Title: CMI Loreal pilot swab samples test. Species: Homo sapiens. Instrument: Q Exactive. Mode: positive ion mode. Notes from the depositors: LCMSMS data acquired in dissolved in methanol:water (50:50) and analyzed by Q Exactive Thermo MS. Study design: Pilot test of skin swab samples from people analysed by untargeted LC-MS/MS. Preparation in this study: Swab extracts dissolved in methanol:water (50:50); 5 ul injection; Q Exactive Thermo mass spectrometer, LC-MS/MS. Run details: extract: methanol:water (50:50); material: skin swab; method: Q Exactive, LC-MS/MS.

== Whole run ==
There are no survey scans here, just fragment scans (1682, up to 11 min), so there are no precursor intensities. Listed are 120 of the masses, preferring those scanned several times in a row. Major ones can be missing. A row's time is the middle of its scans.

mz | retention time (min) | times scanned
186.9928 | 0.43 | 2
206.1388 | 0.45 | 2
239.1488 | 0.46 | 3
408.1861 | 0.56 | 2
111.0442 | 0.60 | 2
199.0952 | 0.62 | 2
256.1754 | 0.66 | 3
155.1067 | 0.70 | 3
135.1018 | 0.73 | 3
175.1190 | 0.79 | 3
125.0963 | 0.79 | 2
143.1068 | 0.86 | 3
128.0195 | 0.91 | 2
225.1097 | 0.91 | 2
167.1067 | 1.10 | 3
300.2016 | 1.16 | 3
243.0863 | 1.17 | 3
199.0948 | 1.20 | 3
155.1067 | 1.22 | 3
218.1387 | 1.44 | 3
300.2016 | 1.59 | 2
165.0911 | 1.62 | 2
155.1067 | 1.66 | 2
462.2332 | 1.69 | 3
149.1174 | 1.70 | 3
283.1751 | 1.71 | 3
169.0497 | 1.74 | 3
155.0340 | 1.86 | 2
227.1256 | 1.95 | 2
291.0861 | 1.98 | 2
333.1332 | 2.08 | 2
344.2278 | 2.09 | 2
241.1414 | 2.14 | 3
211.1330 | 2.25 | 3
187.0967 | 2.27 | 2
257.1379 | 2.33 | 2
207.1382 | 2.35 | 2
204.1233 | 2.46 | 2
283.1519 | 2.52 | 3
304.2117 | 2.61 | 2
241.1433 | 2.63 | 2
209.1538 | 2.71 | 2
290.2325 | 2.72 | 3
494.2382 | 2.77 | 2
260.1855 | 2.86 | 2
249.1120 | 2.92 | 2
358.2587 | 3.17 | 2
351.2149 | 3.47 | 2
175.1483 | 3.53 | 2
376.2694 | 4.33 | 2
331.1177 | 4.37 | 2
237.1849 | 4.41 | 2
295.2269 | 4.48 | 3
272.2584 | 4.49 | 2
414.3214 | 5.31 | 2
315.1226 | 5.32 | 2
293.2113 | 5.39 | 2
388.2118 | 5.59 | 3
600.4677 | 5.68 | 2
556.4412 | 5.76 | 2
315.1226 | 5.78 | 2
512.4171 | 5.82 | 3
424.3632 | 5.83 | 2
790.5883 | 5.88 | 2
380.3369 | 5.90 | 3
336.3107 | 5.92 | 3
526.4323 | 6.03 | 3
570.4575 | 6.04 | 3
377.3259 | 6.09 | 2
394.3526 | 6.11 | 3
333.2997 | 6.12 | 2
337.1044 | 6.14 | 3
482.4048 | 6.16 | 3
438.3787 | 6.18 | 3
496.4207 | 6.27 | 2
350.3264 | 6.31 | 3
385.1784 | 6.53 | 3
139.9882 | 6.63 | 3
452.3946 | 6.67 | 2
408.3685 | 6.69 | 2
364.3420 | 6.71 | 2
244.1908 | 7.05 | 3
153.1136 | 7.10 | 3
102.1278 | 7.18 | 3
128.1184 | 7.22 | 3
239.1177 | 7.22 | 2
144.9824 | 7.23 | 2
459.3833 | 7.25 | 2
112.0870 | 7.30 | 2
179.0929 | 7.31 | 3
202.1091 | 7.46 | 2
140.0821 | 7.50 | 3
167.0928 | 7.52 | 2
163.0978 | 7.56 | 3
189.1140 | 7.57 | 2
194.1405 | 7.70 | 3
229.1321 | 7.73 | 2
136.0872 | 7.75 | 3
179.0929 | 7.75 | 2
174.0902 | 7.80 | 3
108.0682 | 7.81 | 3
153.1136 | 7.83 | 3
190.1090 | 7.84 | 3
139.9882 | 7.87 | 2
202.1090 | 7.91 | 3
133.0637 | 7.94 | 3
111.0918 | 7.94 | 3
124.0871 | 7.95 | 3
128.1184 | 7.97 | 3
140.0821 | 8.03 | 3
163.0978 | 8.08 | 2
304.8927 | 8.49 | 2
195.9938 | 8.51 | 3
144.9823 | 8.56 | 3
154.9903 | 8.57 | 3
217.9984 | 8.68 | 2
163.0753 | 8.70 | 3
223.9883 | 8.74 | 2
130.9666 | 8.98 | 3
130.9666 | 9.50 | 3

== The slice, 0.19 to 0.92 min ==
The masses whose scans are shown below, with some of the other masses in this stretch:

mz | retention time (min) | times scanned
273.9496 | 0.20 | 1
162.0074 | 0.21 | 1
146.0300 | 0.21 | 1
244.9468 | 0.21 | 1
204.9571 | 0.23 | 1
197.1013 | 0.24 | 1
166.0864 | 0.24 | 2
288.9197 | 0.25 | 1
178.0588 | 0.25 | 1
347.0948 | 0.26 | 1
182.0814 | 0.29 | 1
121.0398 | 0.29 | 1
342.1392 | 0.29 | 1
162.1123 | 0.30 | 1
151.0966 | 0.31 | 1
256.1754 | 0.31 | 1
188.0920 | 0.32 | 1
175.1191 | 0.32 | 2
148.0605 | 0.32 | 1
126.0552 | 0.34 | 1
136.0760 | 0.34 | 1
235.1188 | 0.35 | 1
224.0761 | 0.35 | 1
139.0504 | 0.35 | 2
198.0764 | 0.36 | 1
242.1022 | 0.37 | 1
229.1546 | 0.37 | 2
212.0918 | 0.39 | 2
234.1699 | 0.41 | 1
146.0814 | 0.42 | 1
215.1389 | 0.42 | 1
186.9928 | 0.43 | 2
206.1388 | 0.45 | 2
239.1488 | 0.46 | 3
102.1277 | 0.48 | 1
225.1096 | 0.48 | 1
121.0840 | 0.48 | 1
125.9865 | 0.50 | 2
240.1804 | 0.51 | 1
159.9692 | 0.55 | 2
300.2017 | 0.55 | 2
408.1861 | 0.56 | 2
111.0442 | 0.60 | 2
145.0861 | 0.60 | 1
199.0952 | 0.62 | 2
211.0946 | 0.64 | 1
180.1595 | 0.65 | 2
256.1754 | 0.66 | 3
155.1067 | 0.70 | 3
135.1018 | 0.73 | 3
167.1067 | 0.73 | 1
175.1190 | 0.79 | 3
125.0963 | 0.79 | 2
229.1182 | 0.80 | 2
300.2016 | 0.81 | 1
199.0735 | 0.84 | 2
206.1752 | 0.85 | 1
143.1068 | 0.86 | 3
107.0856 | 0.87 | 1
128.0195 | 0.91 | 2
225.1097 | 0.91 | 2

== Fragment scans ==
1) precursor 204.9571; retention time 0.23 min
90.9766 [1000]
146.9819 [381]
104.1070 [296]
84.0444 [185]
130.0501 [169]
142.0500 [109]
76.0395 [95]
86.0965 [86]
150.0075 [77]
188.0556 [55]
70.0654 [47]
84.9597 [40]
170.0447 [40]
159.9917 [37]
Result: Unknown.

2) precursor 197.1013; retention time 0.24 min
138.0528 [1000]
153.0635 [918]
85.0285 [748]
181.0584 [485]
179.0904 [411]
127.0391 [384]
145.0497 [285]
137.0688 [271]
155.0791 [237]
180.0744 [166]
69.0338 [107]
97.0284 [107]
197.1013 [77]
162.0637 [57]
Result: Mass differences fit NH3 to 180.0744, H2O to 179.0904. Small ions: 69.0338 C4H5O+. Formula candidates: C6H14N4NaO2+, score 0.27. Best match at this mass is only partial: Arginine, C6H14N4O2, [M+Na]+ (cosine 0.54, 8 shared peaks).

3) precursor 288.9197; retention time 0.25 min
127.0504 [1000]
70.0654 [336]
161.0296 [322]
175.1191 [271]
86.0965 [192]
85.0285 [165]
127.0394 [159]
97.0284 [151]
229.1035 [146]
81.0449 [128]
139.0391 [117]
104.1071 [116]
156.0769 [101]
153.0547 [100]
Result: Small ions: 86.0965 C5H12N+, 85.0285 C4H5O2+, 81.0449 C4H5N2+, 70.0654 C4H8N+.

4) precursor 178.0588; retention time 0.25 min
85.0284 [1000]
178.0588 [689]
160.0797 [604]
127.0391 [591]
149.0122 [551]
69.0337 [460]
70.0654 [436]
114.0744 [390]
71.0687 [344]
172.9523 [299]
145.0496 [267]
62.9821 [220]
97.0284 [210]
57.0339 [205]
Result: Small ions: 127.0391 C6H7O3+, 97.0284 C5H5O2+, 85.0284 C4H5O2+, 70.0654 C4H8N+, 69.0337 C4H5O+, 57.0339 C3H5O+.

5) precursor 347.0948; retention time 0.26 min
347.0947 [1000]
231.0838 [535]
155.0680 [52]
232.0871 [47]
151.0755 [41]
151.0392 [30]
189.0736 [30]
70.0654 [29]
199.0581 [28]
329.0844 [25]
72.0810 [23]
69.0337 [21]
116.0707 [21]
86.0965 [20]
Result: Ion C12H20NaO10+, likely [M+Na]+ of C12H20O10; structure open. This ion alone may not settle the call. Estimated probability 0.85.
Peaks:
  151.0392 = C8H7O3+
  151.0755 = C9H11O2+
  155.0680 = C6H12NaO3+
  189.0736 = C6H14NaO5+
  199.0581 = C7H12NaO5+
  231.0838 = C8H16NaO6+
  329.0844 = C12H18NaO9+
  347.0947 = C12H20NaO10+ (precursor)

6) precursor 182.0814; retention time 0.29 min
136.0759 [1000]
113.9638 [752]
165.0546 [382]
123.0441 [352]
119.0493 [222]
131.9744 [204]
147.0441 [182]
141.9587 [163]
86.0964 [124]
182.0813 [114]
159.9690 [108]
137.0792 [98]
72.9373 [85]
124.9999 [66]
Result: Best structure, with high confidence: Tyrosine, NC(Cc1ccc(O)cc1)C(=O)O (C9H11NO3, [M+H]+). Estimated probability 0.93.
Structure candidates for C9H11NO3 [M+H]+, most likely first:
  Tyrosine, NC(Cc1ccc(O)cc1)C(=O)O: 0.93
  other: 0.07
Peaks:
  119.0493 = C8H7O+
  123.0441 = C7H7O2+
  136.0759 = C8H10NO+ tyrosine immonium
  147.0441 = C9H7O2+
  165.0546 = C9H9O3+
  182.0813 = C9H12NO3+ (precursor)

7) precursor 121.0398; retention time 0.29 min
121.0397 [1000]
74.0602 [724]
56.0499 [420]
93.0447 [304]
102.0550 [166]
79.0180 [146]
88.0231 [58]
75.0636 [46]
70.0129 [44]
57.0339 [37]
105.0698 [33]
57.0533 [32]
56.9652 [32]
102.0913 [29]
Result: Composition C6H5N2O+; not identified further. A better scan would help confirm this.

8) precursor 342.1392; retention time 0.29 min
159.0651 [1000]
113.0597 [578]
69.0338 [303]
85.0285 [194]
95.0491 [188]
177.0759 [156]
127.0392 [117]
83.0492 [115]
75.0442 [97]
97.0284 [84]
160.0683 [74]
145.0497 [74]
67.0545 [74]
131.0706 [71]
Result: Elutes with scan 5, and the two masses fit one molecule, C12H20O10, as [M+Na]+ there and [M+NH4]+ here. The ion is then C12H24NO10+.
Peaks:
  67.0545 = C5H7+
  69.0338 = C4H5O+
  75.0442 = C3H7O2+
  83.0492 = C5H7O+
  85.0285 = C4H5O2+
  95.0491 = C6H7O+
  97.0284 = C5H5O2+
  113.0597 = C6H9O2+
  127.0392 = C6H7O3+
  131.0706 = C6H11O3+
  145.0497 = C6H9O4+
  159.0651 = C7H11O4+
  177.0759 = C7H13O5+

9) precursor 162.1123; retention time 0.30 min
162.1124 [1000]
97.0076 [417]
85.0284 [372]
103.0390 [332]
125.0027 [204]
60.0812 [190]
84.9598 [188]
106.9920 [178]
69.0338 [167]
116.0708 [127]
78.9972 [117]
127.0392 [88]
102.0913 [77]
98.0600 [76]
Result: Ion formula probably C7H16NO3+. Estimated probability 0.86.
Peaks:
  60.0812 = C3H10N+
  69.0338 = C4H5O+
  85.0284 = C4H5O2+
  98.0600 = C5H8NO+
  102.0913 = C5H12NO+
  103.0390 = C4H7O3+
  116.0708 = C5H10NO2+
  162.1124 = C7H16NO3+ (precursor)

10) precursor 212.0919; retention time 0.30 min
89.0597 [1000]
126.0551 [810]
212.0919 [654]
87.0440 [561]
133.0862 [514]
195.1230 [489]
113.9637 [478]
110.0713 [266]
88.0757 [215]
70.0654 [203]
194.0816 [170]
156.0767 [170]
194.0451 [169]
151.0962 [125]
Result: Ion C10H14NO4+, likely [M+H]+ of C10H13NO4; structure open. Estimated probability 0.87.
Peaks:
  70.0654 = C4H8N+
  87.0440 = C4H7O2+
  88.0757 = C4H10NO+
  89.0597 = C4H9O2+
  126.0551 = C6H8NO2+
  194.0816 = C10H12NO3+
  212.0919 = C10H14NO4+ (precursor)

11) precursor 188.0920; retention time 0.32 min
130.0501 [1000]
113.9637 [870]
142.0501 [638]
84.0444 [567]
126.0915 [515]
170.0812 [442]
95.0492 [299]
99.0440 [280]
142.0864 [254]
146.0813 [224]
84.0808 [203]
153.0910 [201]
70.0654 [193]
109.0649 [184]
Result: Ion C8H14NO4+, likely [M+H]+ of C8H13NO4; structure open. Estimated probability 0.82.
Peaks:
  70.0654 = C4H8N+
  84.0444 = C4H6NO+
  84.0808 = C5H10N+
  95.0492 = C6H7O+
  99.0440 = C5H7O2+
  109.0649 = C7H9O+
  126.0915 = C7H12NO+
  130.0501 = C5H8NO3+
  142.0501 = C6H8NO3+
  142.0864 = C7H12NO2+
  146.0813 = C6H12NO3+
  170.0812 = C8H12NO3+

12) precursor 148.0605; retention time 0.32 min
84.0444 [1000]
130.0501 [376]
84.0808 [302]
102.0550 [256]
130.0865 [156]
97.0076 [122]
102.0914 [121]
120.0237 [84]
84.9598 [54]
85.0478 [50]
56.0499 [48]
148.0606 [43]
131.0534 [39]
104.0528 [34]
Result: Best structure, with high confidence: glutamic acid, NC(CCC(=O)O)C(=O)O (C5H9NO4, [M+H]+). Estimated probability 0.97.
Structure candidates for C5H9NO4 [M+H]+, most likely first:
  glutamic acid, NC(CCC(=O)O)C(=O)O: 0.97
  other: 0.03
Peaks:
  56.0499 = C3H6N+
  84.0444 = C4H6NO+
  102.0550 = C4H8NO2+
  130.0501 = C5H8NO3+
  148.0606 = C5H10NO4+ (precursor)

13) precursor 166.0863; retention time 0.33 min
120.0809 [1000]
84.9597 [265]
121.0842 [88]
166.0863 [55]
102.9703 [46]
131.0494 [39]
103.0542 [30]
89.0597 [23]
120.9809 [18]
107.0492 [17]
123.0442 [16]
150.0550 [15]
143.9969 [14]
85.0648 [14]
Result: [M+H]+ of C9H11NO2. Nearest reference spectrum Phenylalanine, NC(Cc1ccccc1)C(=O)O; the fit is partial, so an isomer is as likely.
Peaks:
  103.0542 = C8H7+
  107.0492 = C7H7O+
  120.0809 = C8H10N+
  131.0494 = C9H7O+
  166.0863 = C9H12NO2+ (precursor)

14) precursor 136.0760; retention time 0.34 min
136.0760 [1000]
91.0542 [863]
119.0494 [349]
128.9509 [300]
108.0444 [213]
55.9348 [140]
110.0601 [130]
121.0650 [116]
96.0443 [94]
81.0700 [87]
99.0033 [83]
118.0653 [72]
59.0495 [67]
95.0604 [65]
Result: Composition C8H10NO+; not identified further. Possibly formed in the source. Estimated probability 0.99.
Peaks:
  59.0495 = C3H7O+
  81.0700 = C6H9+
  91.0542 = C7H7+
  96.0443 = C5H6NO+
  108.0444 = C6H6NO+
  110.0601 = C6H8NO+
  118.0653 = C8H8N+
  119.0494 = C8H7O+
  136.0760 = C8H10NO+ (precursor)

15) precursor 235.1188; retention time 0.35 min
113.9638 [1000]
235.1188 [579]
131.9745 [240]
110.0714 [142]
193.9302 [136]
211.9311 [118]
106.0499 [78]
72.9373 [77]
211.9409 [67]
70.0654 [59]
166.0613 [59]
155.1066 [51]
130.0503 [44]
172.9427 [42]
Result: Ion formula probably C11H15N4O2+. The call may need more than this one scan. Much of the strong signal is not assigned to this ion.

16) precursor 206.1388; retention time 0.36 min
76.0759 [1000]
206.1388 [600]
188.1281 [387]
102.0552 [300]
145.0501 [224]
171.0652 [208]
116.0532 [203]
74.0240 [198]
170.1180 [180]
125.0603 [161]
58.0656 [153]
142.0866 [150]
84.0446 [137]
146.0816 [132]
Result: Composition C9H20NO4+; not identified further. Estimated probability 1.00.
Peaks:
  58.0656 = C3H8N+
  74.0240 = C2H4NO2+
  76.0759 = C3H10NO+
  84.0446 = C4H6NO+
  102.0552 = C4H8NO2+
  125.0603 = C7H9O2+
  142.0866 = C7H12NO2+
  146.0816 = C6H12NO3+
  170.1180 = C9H16NO2+
  188.1281 = C9H18NO3+
  206.1388 = C9H20NO4+ (precursor)

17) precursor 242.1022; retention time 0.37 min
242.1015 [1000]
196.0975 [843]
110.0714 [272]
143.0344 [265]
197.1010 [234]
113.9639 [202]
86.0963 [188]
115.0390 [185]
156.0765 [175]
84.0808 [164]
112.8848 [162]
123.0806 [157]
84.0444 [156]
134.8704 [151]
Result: Ion formula probably C11H16NO5+.

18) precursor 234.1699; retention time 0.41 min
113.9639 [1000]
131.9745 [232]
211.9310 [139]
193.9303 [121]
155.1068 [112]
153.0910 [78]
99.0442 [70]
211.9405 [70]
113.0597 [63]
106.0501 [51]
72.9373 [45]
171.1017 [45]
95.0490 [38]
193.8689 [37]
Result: Ion formula probably C11H24NO4+. The call may need more than this one scan. Much of the strong signal is not assigned to this ion.

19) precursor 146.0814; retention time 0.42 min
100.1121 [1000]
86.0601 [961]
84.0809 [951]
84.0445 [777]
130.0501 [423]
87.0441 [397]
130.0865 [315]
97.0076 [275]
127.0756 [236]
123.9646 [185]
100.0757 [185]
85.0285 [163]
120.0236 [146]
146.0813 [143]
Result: Composition C6H12NO3+; not identified further. Estimated probability 1.00. Class: Carboxylic acids and derivatives.
Peaks:
  84.0445 = C4H6NO+
  84.0809 = C5H10N+
  85.0285 = C4H5O2+
  86.0601 = C4H8NO+
  87.0441 = C4H7O2+
  100.0757 = C5H10NO+
  130.0501 = C5H8NO3+
  146.0813 = C6H12NO3+ (precursor)

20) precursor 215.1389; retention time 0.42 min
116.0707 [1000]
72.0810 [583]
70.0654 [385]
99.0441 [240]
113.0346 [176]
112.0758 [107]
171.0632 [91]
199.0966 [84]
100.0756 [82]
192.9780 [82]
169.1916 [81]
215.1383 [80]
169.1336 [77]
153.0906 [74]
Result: Ion C10H19N2O3+, likely [M+H]+ of C10H18N2O3; structure open. Estimated probability 0.93.
Peaks:
  70.0654 = C4H8N+
  72.0810 = C4H10N+
  99.0441 = C5H7O2+
  100.0756 = C5H10NO+
  112.0758 = C6H10NO+
  113.0346 = C4H5N2O2+
  116.0707 = C5H10NO2+
  153.0906 = C9H13O2+
  169.1336 = C9H17N2O+
  215.1383 = C10H19N2O3+ (precursor)

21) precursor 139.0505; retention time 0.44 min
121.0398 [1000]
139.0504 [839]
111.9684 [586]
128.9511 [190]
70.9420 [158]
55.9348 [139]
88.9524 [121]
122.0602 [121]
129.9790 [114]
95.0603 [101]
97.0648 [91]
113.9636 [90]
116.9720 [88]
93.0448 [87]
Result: Ion C6H7N2O2+, likely [M+H]+ of C6H6N2O2; structure open.

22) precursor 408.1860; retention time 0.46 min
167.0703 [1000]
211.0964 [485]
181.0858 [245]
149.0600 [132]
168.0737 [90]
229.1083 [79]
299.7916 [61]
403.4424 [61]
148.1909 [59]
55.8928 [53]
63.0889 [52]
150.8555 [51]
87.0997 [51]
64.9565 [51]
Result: Ion C17H30NO10+, likely [M+NH4]+ of C17H26O10; structure open. Estimated probability 0.95.
Structure candidates for C17H26O10 [M+NH4]+, most likely first:
  COc1cc(CC(O)CO)cc(OC)c1OC1OC(CO)C(O)C(O)C1O: 0.52
  Todatriol glucoside, COc1cc(CC(O)COC2OC(CO)C(O)C(O)C2O)cc(O)c1OC: 0.10
  COc1cc(CC(O)COC2OC(CO)C(O)C(O)C2O)cc(OC)c1O: 0.06
  other: 0.32
Peaks:
  149.0600 = C9H9O2+
  167.0703 = C9H11O3+
  181.0858 = C10H13O3+
  211.0964 = C11H15O4+

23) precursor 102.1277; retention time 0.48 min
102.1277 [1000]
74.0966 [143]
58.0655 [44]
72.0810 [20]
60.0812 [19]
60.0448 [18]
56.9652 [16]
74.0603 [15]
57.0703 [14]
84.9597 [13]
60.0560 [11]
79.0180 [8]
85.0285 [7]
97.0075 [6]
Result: Likely Triethylamine, CCN(CC)CC (C6H15N, [M+H]+). Estimated probability 0.74. Class: Organonitrogen compounds.
Structure candidates for C6H15N [M+H]+, most likely first:
  Triethylamine, CCN(CC)CC: 0.74
  other: 0.26
Peaks:
  57.0703 = C4H9+
  58.0655 = C3H8N+
  60.0812 = C3H10N+
  72.0810 = C4H10N+
  74.0966 = C4H12N+
  102.1277 = C6H16N+ (precursor)

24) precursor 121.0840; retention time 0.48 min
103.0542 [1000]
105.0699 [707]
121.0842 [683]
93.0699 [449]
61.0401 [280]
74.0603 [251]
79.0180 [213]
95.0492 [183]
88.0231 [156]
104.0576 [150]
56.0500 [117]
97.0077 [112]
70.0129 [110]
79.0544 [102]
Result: Small ions: 74.0603 C3H8NO+.

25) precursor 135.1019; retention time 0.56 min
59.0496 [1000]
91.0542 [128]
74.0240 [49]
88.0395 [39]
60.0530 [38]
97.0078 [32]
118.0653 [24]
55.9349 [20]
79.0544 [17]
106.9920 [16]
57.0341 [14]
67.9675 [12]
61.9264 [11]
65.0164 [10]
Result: Ion C6H15O3+, likely [M+H]+ of C6H14O3; structure open. Estimated probability 0.97.
Peaks:
  59.0496 = C3H7O+

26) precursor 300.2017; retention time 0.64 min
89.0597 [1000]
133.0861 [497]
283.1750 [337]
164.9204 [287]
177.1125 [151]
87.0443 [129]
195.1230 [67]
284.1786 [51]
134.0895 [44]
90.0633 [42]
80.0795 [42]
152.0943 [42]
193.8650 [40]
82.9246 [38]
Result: Best structure, with high confidence: Hexaethylene glycol, OCCOCCOCCOCCOCCOCCO (C12H26O7, [M+NH4]+). Estimated probability 0.96.
Structure candidates for C12H26O7 [M+NH4]+, most likely first:
  Hexaethylene glycol, OCCOCCOCCOCCOCCOCCO: 0.96
  other: 0.04
Peaks:
  87.0443 = C4H7O2+
  89.0597 = C4H9O2+ (*CCOCCO)
  133.0861 = C6H13O3+ (*CCOCCOCCO)
  195.1230 = C8H19O5+ (*OCCOCCOCCOCCO)
  283.1750 = C12H27O7+

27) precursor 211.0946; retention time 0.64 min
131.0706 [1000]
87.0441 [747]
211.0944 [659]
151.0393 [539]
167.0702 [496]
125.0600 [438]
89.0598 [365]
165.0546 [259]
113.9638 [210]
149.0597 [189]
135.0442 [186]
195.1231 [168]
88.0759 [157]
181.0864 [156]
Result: Small ions: 131.0706 C6H11O3+, 89.0598 C4H9O2+, 88.0759 C4H10NO+, 87.0441 C4H7O2+.

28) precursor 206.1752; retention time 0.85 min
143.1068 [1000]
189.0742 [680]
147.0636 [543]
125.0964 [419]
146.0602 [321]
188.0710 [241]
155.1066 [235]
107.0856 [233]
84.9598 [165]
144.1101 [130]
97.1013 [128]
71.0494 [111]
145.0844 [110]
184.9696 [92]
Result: Ion C10H24NO3+, likely [M+NH4]+ of C10H20O3; structure open. Much of the strong signal is not assigned to this ion.

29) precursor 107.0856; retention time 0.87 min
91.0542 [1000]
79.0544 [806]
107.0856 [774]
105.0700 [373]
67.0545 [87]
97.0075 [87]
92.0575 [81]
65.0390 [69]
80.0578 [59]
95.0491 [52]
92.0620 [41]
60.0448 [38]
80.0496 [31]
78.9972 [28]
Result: Composition C8H11+; not identified further. Estimated probability 1.00.
Structure candidates for C8H12O [M+H-H2O]+, most likely first:
  2,5-dimethylcyclohexa-2,4-dien-1-ol, CC1=CC=C(C)C(O)C1: 0.07
  1,5-dimethylcyclohexa-2,4-dien-1-ol, CC1=CC=CC(C)(O)C1: 0.06
  1,4-dimethylcyclohexa-2,4-dien-1-ol, CC1=CCC(C)(O)C=C1: 0.05
  other: 0.82
Peaks:
  65.0390 = C5H5+
  67.0545 = C5H7+
  79.0544 = C6H7+
  91.0542 = C7H7+
  107.0856 = C8H11+ (precursor)

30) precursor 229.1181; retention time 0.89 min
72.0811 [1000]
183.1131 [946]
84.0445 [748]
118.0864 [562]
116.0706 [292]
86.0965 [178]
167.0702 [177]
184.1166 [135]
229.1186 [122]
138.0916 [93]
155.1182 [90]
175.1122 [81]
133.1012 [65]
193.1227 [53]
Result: Composition C10H17N2O4+; not identified further. Estimated probability 1.00.
Structure candidates for C10H16N2O4 [M+H]+, most likely first:
  Pyroglutamylvaline, CC(C)C(NC(=O)C1CCC(=O)N1)C(=O)O: 0.29
  3-(3,6-dioxo-5-propan-2-ylpiperazin-2-yl)propanoic acid, CC(C)C1NC(=O)C(CCC(=O)O)NC1=O: 0.07
  other: 0.64
Peaks:
  72.0811 = C4H10N+
  84.0445 = C4H6NO+
  86.0965 = C5H12N+
  116.0706 = C5H10NO2+
  118.0864 = C5H12NO2+
  138.0916 = C8H12NO+
  155.1182 = C8H15N2O+
  167.0702 = C9H11O3+
  183.1131 = C9H15N2O2+
  229.1186 = C10H17N2O4+ (precursor)

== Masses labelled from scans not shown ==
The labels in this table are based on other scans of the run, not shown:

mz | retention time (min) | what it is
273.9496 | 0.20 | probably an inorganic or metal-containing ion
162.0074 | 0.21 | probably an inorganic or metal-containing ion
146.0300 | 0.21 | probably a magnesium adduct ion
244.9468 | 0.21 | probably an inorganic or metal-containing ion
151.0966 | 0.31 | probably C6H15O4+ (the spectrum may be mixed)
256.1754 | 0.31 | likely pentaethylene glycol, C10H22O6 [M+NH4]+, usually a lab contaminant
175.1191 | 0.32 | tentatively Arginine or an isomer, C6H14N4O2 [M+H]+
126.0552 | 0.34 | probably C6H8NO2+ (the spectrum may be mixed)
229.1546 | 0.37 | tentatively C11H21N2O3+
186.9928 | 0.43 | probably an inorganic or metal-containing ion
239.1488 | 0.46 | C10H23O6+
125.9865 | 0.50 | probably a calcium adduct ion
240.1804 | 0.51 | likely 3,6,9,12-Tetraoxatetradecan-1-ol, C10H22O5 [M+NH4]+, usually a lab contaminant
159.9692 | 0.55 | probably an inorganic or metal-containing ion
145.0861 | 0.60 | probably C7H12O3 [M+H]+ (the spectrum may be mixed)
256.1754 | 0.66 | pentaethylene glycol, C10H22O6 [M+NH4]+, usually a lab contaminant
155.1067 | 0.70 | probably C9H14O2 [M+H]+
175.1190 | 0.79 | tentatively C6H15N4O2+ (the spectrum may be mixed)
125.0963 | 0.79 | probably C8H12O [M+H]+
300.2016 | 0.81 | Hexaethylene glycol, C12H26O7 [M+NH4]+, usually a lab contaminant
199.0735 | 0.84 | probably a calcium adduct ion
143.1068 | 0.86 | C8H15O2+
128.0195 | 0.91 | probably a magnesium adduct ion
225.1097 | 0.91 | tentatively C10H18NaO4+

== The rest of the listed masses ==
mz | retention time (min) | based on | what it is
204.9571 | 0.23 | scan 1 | unassigned
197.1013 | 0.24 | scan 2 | unassigned
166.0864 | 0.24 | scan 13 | tentatively Phenylalanine or an isomer, C9H11NO2 [M+H]+
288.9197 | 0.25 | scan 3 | unassigned
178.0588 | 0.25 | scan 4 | unassigned
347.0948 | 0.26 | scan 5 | probably C12H20O10 [M+Na]+
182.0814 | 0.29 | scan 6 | Tyrosine, C9H11NO3 [M+H]+
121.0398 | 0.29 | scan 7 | probably C6H5N2O+
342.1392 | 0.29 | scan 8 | probably C12H20O10 [M+NH4]+
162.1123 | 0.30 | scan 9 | tentatively C7H16NO3+
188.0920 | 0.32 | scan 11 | probably C8H13NO4 [M+H]+
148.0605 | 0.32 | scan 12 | glutamic acid, C5H9NO4 [M+H]+
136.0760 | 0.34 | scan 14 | C8H10NO+
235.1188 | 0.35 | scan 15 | tentatively C11H15N4O2+ (the spectrum may be mixed)
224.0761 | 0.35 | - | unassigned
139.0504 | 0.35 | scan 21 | probably C6H6N2O2 [M+H]+
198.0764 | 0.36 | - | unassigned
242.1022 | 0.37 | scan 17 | tentatively C11H16NO5+
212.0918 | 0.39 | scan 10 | probably C10H13NO4 [M+H]+
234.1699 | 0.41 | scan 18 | tentatively C11H24NO4+ (the spectrum may be mixed)
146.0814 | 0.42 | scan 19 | C6H12NO3+
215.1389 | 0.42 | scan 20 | probably C10H18N2O3 [M+H]+
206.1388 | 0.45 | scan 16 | C9H20NO4+
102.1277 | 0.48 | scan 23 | likely Triethylamine, C6H15N [M+H]+, usually a lab contaminant
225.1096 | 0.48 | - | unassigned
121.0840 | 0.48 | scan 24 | unassigned
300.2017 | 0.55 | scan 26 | Hexaethylene glycol, C12H26O7 [M+NH4]+, usually a lab contaminant
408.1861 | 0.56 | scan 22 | probably C17H26O10 [M+NH4]+
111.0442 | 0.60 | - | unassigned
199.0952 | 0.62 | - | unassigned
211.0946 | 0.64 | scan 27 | unassigned
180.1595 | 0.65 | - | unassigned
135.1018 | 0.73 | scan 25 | probably C6H14O3 [M+H]+
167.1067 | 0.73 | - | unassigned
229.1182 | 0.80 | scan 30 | C10H17N2O4+
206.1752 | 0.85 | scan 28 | probably C10H20O3 [M+NH4]+ (the spectrum may be mixed)
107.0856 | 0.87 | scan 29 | C8H11+